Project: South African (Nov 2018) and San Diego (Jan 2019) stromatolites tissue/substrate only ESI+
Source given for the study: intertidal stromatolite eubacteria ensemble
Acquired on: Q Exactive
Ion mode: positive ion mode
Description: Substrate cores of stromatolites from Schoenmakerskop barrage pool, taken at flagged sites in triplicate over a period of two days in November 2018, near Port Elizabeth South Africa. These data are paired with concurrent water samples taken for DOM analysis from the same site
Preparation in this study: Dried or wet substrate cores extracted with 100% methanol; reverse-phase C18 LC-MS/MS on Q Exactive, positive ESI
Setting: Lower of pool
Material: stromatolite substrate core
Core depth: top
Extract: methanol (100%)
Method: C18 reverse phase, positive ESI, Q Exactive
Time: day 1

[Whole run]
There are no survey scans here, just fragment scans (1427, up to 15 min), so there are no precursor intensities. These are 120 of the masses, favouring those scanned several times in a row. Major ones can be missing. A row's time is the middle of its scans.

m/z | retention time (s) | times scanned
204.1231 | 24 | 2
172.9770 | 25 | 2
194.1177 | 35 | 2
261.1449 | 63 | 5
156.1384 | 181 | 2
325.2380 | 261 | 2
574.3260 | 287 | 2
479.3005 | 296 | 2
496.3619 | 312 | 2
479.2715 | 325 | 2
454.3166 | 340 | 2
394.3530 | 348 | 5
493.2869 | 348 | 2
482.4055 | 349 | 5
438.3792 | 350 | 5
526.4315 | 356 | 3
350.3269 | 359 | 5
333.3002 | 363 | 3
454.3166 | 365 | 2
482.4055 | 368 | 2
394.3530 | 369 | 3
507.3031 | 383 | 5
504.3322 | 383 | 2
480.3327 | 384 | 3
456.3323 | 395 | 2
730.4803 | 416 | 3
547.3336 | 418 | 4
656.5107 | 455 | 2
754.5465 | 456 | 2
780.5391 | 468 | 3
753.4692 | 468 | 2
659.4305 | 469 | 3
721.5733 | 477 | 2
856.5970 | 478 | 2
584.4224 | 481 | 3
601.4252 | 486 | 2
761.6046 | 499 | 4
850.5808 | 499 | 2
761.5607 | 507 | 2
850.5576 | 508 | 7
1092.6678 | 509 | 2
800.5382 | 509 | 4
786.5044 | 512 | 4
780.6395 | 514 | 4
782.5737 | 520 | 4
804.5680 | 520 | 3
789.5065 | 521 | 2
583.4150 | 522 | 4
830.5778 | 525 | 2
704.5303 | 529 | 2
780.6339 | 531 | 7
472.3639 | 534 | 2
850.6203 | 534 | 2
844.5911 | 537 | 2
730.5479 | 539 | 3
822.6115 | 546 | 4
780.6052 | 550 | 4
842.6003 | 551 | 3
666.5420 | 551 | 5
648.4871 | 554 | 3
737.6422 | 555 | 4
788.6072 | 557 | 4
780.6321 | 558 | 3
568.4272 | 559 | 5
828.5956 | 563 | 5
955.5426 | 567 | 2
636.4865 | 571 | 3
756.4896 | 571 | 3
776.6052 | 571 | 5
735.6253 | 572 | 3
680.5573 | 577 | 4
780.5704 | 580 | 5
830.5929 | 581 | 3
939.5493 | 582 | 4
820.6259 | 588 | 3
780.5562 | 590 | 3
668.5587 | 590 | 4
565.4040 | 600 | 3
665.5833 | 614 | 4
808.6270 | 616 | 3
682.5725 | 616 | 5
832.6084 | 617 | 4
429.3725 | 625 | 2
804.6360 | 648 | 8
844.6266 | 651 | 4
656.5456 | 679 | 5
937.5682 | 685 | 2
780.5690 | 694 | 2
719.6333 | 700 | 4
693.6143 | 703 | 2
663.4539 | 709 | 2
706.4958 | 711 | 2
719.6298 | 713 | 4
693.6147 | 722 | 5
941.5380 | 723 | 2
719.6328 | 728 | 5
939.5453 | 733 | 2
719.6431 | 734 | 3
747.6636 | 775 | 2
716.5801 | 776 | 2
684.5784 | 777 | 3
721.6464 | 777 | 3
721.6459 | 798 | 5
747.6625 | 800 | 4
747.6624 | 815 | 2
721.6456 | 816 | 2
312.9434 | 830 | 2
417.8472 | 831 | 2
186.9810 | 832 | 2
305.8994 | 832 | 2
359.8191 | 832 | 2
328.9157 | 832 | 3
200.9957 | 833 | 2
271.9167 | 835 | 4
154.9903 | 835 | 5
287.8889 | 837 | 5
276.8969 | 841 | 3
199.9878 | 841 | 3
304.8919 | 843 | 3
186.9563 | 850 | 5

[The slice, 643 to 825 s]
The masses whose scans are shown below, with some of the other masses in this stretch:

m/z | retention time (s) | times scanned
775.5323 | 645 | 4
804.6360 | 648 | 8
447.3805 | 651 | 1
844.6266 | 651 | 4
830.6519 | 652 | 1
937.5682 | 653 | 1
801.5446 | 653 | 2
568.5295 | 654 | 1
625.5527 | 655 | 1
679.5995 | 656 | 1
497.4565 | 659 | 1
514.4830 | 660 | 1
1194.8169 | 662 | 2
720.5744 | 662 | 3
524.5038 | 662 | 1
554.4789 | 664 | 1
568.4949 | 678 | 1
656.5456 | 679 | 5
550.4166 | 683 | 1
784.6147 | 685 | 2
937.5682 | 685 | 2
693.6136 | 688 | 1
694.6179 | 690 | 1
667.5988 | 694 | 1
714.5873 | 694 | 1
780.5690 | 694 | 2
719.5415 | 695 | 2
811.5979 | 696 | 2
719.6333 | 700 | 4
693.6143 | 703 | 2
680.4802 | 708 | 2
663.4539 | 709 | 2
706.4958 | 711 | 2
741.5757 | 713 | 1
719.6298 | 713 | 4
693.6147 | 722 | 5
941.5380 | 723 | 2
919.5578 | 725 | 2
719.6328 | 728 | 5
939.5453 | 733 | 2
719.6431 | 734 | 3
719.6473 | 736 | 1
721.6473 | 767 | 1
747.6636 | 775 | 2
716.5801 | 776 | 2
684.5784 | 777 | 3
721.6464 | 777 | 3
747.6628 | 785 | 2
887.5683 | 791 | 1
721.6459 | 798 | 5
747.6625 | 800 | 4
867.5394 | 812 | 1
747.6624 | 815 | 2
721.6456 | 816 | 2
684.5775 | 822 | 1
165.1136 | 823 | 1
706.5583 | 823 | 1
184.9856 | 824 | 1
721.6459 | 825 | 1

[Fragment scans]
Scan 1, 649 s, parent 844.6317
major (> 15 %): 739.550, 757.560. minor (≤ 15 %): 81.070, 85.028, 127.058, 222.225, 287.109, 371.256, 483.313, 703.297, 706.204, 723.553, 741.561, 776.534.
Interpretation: Small ions: 85.028 C4H5O2+, 81.070 C6H9+. Formula: undetermined. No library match.

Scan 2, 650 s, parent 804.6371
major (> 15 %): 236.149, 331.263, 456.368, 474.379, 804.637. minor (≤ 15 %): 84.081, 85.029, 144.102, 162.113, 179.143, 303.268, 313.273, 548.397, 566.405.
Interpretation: Small ions: 162.113 C7H16NO3+, 144.102 C7H14NO2+. Formula: undetermined. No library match.

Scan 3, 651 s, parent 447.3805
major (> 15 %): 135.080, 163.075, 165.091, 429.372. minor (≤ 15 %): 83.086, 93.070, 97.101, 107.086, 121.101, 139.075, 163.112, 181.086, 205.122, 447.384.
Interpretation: [M+H]+ of C29H50O3; a weak lead is Tocopherylquinone, CC1=C(C)C(=O)C(CCC(C)(O)CCCC(C)CCCC(C)CCCC(C)C)=C(C)C1=O or something close to it. (p = 0.51). Class: Prenol lipids.
Peak assignments:
- 447.384 precursor
- 429.372 C29H49O2+ (H2O lost)
- 181.086 C10H13O3+
- 165.091 C10H13O2+
- 163.075 C10H11O2+
- 135.080 C9H11O+
- 107.086 C8H11+

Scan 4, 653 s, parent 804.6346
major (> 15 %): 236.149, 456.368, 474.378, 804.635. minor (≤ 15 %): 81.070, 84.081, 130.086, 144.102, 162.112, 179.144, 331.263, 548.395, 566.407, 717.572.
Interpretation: Small ions: 144.102 C7H14NO2+, 84.081 C5H10N+. Formula: undetermined. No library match.

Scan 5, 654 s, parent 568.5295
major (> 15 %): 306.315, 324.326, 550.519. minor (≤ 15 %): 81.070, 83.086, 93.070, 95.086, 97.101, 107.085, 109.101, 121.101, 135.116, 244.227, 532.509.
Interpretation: Tentatively the lipid Cer 35:1;O3 (C35H69NO4, [M+H]+). (p = 0.57).
Peak assignments:
- 550.519 C35H68NO3+ (H2O lost)
- 532.509 C35H66NO2+ (2 H2O lost)
- 324.326 C21H42NO+
- 306.315 C21H40N+
- 244.227 C14H30NO2+
- 121.101 C9H13+
- 109.101 C8H13+
- 107.085 C8H11+
- 97.101 C7H13+
- 95.086 C7H11+
- 83.086 C6H11+
- 81.070 C6H9+

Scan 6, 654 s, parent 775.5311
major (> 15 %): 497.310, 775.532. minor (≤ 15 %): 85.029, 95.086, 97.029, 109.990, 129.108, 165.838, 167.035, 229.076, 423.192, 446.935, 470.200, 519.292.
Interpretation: Small ions: 97.029 C5H5O2+, 95.086 C7H11+, 85.029 C4H5O2+. Formula: undetermined. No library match.

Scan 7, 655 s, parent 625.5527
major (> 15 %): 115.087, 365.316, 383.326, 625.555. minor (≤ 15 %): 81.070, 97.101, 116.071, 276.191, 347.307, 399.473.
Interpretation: Ion C37H73N2O5+, likely [M+H]+ of C37H72N2O5; structure open. (p = 0.96). Class: Carboxylic acids and derivatives.
Structure candidates for C37H72N2O5 [M+H]+, most likely first:
- Ornithine-containing lipid, CC(C)CCCCCCCCCCCC(=O)OC(CCCCCCCCCCCC(C)C)CC(=O)NC(CCCN)C(=O)O: 19%
- CCCCCCCCCCCCCCC(CC(=O)NC(CCCN)C(=O)O)OC(=O)CCCCCCCCCCCC(C)C (in silico): 5%
- none of these: 76%
Peak assignments:
- 625.555 precursor
- 383.326 C22H43N2O3+
- 365.316 C22H41N2O2+
- 116.071 C5H10NO2+
- 115.087 C5H11N2O+
- 97.101 C7H13+
- 81.070 C6H9+

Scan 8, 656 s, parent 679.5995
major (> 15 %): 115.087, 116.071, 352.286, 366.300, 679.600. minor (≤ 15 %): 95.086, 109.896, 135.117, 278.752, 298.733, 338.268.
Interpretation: Ion C41H79N2O5+, likely [M+H]+ of C41H78N2O5; structure open. (p = 0.82). Class: Carboxylic acids and derivatives.
Structure candidates for C41H78N2O5 [M+H]+, most likely first:
- CCCCCCCCC=CCCCC(CCCCCCCC(=O)NC(CCCN)C(=O)O)OC(=O)CCCCCCCCCCCCC: 27%
- CCCCCCCCCCC=CCCCC(CCCCCCCC(=O)NC(CCCN)C(=O)O)OC(=O)CCCCCCCCCCC: 18%
- CCCCCCCCCCC=CCCCCCC(CCCCCCCC(=O)NC(CCCN)C(=O)O)OC(=O)CCCCCCCCC: 7%
- CCCCCCCCC=CCCCCCCCCCC(=O)OC(CCCCCCCC)CCCCCCC(=O)NC(CCCN)C(=O)O: 6%
- CCCCCCCCCC=CCCCCCCCCCC(=O)OC(CCCCCCC)CCCCCCC(=O)NC(CCCN)C(=O)O: 4%
- none of these: 38%
Peak assignments:
- 679.600 precursor
- 366.300 C22H40NO3+
- 352.286 C21H38NO3+
- 338.268 C20H36NO3+
- 135.117 C10H15+
- 116.071 C5H10NO2+
- 115.087 C5H11N2O+
- 95.086 C7H11+

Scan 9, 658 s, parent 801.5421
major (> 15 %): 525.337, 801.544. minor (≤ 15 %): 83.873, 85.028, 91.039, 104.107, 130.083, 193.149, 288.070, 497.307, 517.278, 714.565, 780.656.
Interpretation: Small ions: 104.107 C5H14NO+, 91.039 C3H7O3+, 85.028 C4H5O2+. Possible markers: 104.107 (choline). Formula: undetermined. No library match.

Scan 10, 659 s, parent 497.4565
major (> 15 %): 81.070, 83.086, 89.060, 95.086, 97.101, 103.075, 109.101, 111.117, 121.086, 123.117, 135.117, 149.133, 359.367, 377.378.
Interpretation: Tentative composition C31H61O4+. (p = 0.67).
Peak assignments:
- 377.378 C26H49O+
- 149.133 C11H17+
- 135.117 C10H15+
- 123.117 C9H15+
- 121.086 C5H13O3+
- 111.117 C8H15+
- 109.101 C8H13+
- 103.075 C5H11O2+
- 97.101 C7H13+
- 95.086 C7H11+
- 83.086 C6H11+
- 81.070 C6H9+

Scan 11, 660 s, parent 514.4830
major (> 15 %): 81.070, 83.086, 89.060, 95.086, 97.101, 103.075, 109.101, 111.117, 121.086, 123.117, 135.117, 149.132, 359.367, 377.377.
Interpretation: Tentative composition C31H64NO4+. (p = 0.81).
Peak assignments:
- 149.132 C11H17+
- 135.117 C10H15+
- 123.117 C9H15+
- 121.086 C5H13O3+
- 111.117 C8H15+
- 109.101 C8H13+
- 103.075 C5H11O2+
- 97.101 C7H13+
- 95.086 C7H11+
- 83.086 C6H11+
- 81.070 C6H9+

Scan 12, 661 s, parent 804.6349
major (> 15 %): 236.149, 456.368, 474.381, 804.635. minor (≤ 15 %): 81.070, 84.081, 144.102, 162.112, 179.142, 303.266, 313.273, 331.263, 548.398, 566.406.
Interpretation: Small ions: 84.081 C5H10N+, 81.070 C6H9+. Formula: undetermined. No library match.

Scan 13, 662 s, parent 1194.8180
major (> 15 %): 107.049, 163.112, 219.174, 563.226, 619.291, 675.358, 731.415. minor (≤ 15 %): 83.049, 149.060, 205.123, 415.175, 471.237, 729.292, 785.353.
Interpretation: Tentative composition C73H112NO12+. (p = 0.69).
Peak assignments:
- 785.353 C45H53O12+
- 731.415 C44H59O9+
- 729.292 C41H45O12+
- 675.358 C43H49NO6+•
- 471.237 C27H35O7+
- 415.175 C23H27O7+
- 219.174 C15H23O+
- 205.123 C13H17O2+
- 163.112 C11H15O+
- 149.060 C9H9O2+
- 107.049 C7H7O+
- 83.049 C5H7O+

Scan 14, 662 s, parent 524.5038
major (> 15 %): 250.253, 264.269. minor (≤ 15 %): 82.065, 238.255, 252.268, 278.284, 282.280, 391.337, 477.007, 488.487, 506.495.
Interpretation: [M+H]+ of Cer 18:1;O2/15:0, C33H65NO3 (rule-based lipid annotation).
Peak assignments:
- 282.280 C18H36NO+
- 278.284 C19H36N+
- 264.269 C18H34N+
- 252.268 C17H34N+
- 250.253 C17H32N+

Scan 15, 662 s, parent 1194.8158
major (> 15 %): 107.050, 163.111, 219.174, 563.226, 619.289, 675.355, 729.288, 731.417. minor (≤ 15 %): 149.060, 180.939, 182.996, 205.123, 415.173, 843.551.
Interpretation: Likely Antioxidant 1010, CC(C)(C)c1cc(CCC(=O)OCC(COC(=O)CCc2cc(C(C)(C)C)c(O)c(C(C)(C)C)c2)(COC(=O)CCc2cc(C(C)(C)C)c(O)c(C(C)(C)C)c2)COC(=O)CCc2cc(C(C)(C)C)c(O)c(C(C)(C)C)c2)cc(C(C)(C)C)c1O (C73H108O12, [M+NH4]+). (p = 0.84).
Structure candidates for C73H108O12 [M+NH4]+, most likely first:
- Antioxidant 1010, CC(C)(C)c1cc(CCC(=O)OCC(COC(=O)CCc2cc(C(C)(C)C)c(O)c(C(C)(C)C)c2)(COC(=O)CCc2cc(C(C)(C)C)c(O)c(C(C)(C)C)c2)COC(=O)CCc2cc(C(C)(C)C)c(O)c(C(C)(C)C)c2)cc(C(C)(C)C)c1O: 84%
- none of these: 16%
Peak assignments:
- 731.417 C44H59O9+
- 729.288 C41H45O12+
- 675.355 C40H51O9+
- 415.173 C23H27O7+
- 219.174 C15H23O+
- 205.123 C13H17O2+
- 163.111 C11H15O+
- 149.060 C9H9O2+
- 107.050 C7H7O+ hydroxybenzyl

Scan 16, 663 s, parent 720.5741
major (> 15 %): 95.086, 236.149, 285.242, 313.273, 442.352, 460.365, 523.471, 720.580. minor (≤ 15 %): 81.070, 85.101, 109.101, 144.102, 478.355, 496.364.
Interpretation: Fragments are those of a DGTS or DGTA betaine lipid. Mass fits DGTS 33:3, C43H77NO7, as [M+H]+. Only the total of carbons and double bonds is known.
Peak assignments:
- 720.580 precursor
- 523.471 C33H63O4+
- 496.364 C28H50NO6+
- 478.355 C28H48NO5+
- 460.365 C25H50NO6+
- 442.352 C25H48NO5+
- 313.273 C19H37O3+
- 285.242 C17H33O3+
- 236.149 C10H22NO5+
- 144.102 C7H14NO2+
- 109.101 C8H13+
- 95.086 C7H11+
- 85.101 C6H13+
- 81.070 C6H9+

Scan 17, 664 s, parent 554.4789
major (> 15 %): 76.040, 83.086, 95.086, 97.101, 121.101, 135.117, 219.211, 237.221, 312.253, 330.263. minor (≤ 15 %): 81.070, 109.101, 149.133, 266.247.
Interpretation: Ion formula C33H64NO5+; adduct and structure open. (p = 1.00). Class: Carboxylic acids and derivatives.
Peak assignments:
- 330.263 C18H36NO4+
- 312.253 C18H34NO3+
- 266.247 C17H32NO+
- 237.221 C16H29O+
- 219.211 C16H27+
- 149.133 C11H17+
- 135.117 C10H15+
- 121.101 C9H13+
- 109.101 C8H13+
- 97.101 C7H13+
- 95.086 C7H11+
- 83.086 C6H11+
- 81.070 C6H9+
- 76.040 C2H6NO2+

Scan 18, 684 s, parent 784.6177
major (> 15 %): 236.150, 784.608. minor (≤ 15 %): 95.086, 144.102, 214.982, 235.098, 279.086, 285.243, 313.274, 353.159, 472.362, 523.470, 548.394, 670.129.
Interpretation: Small ions: 144.102 C7H14NO2+, 95.086 C7H11+. Formula: undetermined. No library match.

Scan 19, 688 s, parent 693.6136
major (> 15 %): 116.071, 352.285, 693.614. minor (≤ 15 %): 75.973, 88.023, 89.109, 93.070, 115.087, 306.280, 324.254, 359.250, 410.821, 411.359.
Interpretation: Ranked ion formulas (unconfirmed): C42H81N2O5+ 0.57. If C42H81N2O5+: assigned product ions: 411.359 C24H47N2O3+, 352.285 C21H38NO3+, 324.254 C19H34NO3+, 306.280 C20H36NO+, 116.071 C5H10NO2+, 115.087 C5H11N2O+, 93.070 C7H9+. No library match.

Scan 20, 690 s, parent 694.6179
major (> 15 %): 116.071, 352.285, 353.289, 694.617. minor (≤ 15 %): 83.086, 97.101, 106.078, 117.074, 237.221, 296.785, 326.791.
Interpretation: Small ions: 116.071 C5H10NO2+, 97.101 C7H13+, 83.086 C6H11+. Formula: undetermined. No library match.

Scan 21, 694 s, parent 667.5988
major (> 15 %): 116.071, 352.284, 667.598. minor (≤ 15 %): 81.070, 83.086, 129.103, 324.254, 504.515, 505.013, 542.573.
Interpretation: Ion formula C40H79N2O5+; adduct and structure open. This ion alone may not settle the call. (p = 0.92).
Peak assignments:
- 667.598 precursor
- 504.515 C34H66NO+
- 352.284 C21H38NO3+
- 324.254 C19H34NO3+
- 129.103 C6H13N2O+
- 116.071 C5H10NO2+
- 83.086 C6H11+
- 81.070 C6H9+

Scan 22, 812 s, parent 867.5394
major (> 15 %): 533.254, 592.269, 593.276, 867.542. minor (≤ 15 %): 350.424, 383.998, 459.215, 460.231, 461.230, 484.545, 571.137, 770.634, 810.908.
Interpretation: Tentative composition C55H71N4O5+. (p = 0.65).
Peak assignments:
- 867.542 precursor
- 593.276 C35H37N4O5+
- 533.254 C33H33N4O3+

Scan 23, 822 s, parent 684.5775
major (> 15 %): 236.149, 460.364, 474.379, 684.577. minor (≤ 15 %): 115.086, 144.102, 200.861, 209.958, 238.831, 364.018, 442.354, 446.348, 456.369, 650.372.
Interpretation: Level 3: DGTS 30:0 | C40H77NO7 | [M+H]+.
Peak assignments:
- 684.577 precursor
- 474.379 C26H52NO6+
- 460.364 C25H50NO6+
- 456.369 C26H50NO5+
- 446.348 C24H48NO6+
- 442.354 C25H48NO5+
- 236.149 C10H22NO5+
- 144.102 C7H14NO2+

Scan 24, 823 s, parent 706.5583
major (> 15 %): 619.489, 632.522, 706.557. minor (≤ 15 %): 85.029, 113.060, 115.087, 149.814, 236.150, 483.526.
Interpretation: Elutes with scan 23, and together they fit one molecule, C40H77NO7, as [M+H]+ there and [M+Na]+ here. That would make the ion C40H77NNaO7+.
Peak assignments:
- 706.557 precursor
- 632.522 C37H71NNaO5+ (C3H6O2 lost)
- 619.489 C36H68NaO6+ (C4H9NO lost)
- 236.150 C10H22NO5+
- 113.060 C6H9O2+

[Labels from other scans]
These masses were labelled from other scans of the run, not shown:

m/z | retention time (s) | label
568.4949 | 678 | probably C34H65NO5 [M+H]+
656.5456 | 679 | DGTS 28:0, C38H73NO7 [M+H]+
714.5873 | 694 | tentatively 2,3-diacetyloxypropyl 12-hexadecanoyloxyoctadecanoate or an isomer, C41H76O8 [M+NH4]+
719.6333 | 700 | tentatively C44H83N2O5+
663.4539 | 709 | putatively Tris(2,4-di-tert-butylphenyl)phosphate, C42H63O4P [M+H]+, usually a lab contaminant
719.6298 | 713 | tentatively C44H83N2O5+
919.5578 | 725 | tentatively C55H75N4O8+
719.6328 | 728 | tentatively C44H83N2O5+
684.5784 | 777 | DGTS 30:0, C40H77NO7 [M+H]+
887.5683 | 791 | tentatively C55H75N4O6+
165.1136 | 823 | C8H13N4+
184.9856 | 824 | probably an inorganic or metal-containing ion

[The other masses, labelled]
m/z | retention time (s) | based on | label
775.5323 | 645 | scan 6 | not assigned
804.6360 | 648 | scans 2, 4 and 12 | not assigned
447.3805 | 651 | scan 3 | tentatively Tocopherylquinone or an isomer, C29H50O3 [M+H]+
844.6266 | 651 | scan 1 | not assigned
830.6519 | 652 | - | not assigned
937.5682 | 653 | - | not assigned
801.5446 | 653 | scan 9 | not assigned
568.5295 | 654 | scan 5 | tentatively Cer 35:1;O3, C35H69NO4 [M+H]+
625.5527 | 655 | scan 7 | probably C37H72N2O5 [M+H]+
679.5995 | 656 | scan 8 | probably C41H78N2O5 [M+H]+
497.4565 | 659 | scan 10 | tentatively C31H61O4+
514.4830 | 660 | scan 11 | tentatively C31H64NO4+
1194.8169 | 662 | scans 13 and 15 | likely Antioxidant 1010, C73H108O12 [M+NH4]+, usually a lab contaminant
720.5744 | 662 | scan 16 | DGTS 33:3, C43H77NO7 [M+H]+
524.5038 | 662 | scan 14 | Cer 18:1;O2/15:0, C33H65NO3 [M+H]+
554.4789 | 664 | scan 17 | C33H64NO5+
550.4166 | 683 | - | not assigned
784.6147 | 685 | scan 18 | not assigned
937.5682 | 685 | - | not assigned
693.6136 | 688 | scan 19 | not assigned
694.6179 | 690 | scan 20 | not assigned
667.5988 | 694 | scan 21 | probably C40H79N2O5+
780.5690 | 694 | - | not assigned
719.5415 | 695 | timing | probably [M+Na]+ of the molecule that gives 714.5873 (C41H76O8)
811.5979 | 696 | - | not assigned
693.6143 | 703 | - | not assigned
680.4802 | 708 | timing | probably [M+NH4]+ of the molecule that gives 663.4539 (putatively Tris(2,4-di-tert-butylphenyl)phosphate), usually a lab contaminant
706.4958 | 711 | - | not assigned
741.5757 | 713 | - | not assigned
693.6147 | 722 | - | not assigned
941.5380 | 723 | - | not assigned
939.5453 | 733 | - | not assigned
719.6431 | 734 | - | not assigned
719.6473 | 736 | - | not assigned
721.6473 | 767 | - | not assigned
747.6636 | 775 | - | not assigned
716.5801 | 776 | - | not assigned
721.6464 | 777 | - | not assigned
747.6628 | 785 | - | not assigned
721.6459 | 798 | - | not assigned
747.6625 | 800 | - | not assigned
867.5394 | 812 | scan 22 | tentatively C55H71N4O5+
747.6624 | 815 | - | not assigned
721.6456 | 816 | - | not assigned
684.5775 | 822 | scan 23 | DGTS 30:0, C40H77NO7 [M+H]+
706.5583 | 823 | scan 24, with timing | probably [M+Na]+ of the molecule that gives 684.5775 (DGTS 30:0)
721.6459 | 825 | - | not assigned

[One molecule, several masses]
- At 694 s, 2 masses probably come from one molecule, tentatively 2,3-diacetyloxypropyl 12-hexadecanoyloxyoctadecanoate or an isomer (C41H76O8): 714.5873 [M+NH4]+ and 719.5415 [M+Na]+.
- At 709 s, 2 masses probably come from one molecule, putatively Tris(2,4-di-tert-butylphenyl)phosphate (C42H63O4P), usually a lab contaminant: 663.4539 [M+H]+ and 680.4802 [M+NH4]+.
- At 822 s, 2 masses probably come from one molecule, DGTS 30:0 (C40H77NO7): 684.5775 [M+H]+ and 706.5583 [M+Na]+.